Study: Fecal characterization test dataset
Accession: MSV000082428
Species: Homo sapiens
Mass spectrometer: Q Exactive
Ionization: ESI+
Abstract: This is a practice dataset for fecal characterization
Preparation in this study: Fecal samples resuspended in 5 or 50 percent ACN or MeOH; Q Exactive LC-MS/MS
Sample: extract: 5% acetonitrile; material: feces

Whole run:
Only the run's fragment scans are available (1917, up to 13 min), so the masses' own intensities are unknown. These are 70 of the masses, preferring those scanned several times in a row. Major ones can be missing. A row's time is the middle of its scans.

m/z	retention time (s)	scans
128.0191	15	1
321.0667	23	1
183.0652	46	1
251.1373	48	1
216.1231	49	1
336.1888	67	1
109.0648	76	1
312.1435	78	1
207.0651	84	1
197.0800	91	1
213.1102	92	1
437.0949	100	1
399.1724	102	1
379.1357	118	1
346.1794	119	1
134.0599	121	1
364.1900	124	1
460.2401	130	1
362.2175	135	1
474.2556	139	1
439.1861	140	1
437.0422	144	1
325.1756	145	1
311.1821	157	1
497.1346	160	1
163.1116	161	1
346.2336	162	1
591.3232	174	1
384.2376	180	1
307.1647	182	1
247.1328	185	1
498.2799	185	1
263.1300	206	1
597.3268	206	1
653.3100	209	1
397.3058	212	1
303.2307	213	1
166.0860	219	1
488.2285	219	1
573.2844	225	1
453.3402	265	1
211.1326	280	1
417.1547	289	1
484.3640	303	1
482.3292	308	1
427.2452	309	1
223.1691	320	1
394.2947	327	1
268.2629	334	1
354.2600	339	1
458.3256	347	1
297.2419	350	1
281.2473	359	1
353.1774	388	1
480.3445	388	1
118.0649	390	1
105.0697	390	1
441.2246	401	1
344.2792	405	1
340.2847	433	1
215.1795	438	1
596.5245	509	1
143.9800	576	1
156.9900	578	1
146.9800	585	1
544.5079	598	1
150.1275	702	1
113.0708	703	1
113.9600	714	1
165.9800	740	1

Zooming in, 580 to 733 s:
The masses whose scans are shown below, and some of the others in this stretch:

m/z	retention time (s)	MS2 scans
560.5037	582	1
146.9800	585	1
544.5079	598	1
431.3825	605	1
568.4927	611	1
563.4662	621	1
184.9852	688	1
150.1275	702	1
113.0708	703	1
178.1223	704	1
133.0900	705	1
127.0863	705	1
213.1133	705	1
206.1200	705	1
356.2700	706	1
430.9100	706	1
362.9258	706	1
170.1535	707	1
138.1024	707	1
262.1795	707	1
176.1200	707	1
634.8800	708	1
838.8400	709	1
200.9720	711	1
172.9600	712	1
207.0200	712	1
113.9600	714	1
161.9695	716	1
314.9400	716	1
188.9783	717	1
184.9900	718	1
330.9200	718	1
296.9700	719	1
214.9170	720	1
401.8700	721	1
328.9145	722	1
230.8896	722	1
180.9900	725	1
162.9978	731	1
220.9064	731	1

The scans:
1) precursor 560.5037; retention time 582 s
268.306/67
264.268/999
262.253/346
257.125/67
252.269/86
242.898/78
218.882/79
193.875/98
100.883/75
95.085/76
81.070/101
Probably Cer 36:4;O2, C36H65NO3, as [M+H]+. Confidence 0.87.

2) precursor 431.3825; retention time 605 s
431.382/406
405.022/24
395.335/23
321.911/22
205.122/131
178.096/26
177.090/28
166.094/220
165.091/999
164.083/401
Ranked ion formulas (unconfirmed): C24H51N2O4+, score 0.33.

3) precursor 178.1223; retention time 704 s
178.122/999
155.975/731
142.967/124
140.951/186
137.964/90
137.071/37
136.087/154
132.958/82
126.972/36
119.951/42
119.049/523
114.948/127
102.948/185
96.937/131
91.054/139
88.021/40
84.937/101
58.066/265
Composition C11H16NO+; not identified further. This scan alone may not settle the call.

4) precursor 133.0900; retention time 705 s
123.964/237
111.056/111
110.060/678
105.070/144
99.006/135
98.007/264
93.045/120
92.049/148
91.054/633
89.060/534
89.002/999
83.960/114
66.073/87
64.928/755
Fragments with one fitting formula: 105.070 C8H9+, 92.049 C6H6N+, 91.054 C7H7+. Possible markers: 91.054 (benzyl or tropylium).

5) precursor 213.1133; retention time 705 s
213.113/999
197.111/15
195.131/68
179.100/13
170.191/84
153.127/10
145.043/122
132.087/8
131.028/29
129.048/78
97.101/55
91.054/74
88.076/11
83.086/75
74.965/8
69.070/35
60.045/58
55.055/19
Composition C12H13N4+; not identified further. This ion alone may not settle the call.

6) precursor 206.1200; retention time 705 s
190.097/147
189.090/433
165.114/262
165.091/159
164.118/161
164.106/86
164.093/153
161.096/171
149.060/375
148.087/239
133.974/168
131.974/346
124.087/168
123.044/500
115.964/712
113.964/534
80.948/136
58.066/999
Fragments with one fitting formula: 58.066 C3H8N+.

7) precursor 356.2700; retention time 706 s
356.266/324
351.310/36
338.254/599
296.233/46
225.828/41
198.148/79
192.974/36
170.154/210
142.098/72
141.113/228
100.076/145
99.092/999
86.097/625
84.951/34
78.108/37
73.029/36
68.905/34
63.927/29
Fragments with one fitting formula: 170.154 C10H20NO+, 141.113 C6H13N4+, 100.076 C5H10NO+, 99.092 C5H11N2+, 86.097 C5H12N+. Possible markers: 86.097 (leucine or isoleucine immonium).

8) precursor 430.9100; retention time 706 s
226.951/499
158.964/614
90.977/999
Reads as salt cluster ion. Confidence 0.80.

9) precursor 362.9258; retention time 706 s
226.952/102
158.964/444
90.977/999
Reads as salt cluster ion. Confidence 0.94.

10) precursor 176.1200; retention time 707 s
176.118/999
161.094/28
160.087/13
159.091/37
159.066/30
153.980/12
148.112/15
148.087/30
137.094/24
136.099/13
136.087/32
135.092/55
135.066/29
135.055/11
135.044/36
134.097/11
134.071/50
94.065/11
Fragments with one fitting formula: 159.091 C10H11N2+, 148.087 C8H10N3+, 136.087 C7H10N3+, 135.092 C8H11N2+, 94.065 C6H8N+. Possible markers: 159.091 (tryptophan immonium).

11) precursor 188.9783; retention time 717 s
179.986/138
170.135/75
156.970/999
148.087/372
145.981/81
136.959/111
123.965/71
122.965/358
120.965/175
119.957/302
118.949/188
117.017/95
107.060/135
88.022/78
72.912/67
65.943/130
Reads as inorganic or metal-containing ion. Confidence 0.80.

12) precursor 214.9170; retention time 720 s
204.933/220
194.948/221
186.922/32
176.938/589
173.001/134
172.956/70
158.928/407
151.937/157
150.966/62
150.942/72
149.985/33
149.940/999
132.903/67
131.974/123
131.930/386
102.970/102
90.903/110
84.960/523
Reads as inorganic or metal-containing ion. Confidence 0.80.

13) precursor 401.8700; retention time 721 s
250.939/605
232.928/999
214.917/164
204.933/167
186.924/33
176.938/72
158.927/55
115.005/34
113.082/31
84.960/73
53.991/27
Reads as inorganic or metal-containing ion. Confidence 0.80.

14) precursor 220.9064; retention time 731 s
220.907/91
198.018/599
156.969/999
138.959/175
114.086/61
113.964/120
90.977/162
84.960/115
Reads as inorganic or metal-containing ion. Confidence 0.80.

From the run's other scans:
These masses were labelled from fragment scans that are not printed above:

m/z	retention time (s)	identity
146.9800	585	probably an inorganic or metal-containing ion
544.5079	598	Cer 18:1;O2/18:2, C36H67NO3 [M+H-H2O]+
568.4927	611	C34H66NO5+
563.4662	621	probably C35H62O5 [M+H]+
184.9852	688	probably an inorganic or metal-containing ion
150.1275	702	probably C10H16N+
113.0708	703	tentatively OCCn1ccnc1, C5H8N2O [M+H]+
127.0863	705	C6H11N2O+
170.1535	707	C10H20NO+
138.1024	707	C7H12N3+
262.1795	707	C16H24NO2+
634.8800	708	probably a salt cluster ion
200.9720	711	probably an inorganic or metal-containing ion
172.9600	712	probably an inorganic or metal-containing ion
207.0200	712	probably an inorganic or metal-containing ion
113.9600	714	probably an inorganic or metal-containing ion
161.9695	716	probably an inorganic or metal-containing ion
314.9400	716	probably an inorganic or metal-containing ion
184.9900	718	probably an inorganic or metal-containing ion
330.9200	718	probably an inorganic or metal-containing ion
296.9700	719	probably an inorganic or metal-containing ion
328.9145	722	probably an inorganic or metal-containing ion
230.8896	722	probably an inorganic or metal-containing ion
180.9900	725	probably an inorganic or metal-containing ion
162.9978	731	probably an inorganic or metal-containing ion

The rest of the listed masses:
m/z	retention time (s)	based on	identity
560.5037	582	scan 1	likely Cer 36:4;O2, C36H65NO3 [M+H]+
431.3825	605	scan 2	no label
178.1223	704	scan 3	probably C11H16NO+
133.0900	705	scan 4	no label
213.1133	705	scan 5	probably C12H13N4+
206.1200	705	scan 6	no label
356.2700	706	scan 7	no label
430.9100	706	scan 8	probably a salt cluster ion
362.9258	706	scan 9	probably a salt cluster ion
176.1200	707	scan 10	no label
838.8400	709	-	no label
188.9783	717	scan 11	probably an inorganic or metal-containing ion
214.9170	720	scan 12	probably an inorganic or metal-containing ion
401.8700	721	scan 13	probably an inorganic or metal-containing ion
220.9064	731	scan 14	probably an inorganic or metal-containing ion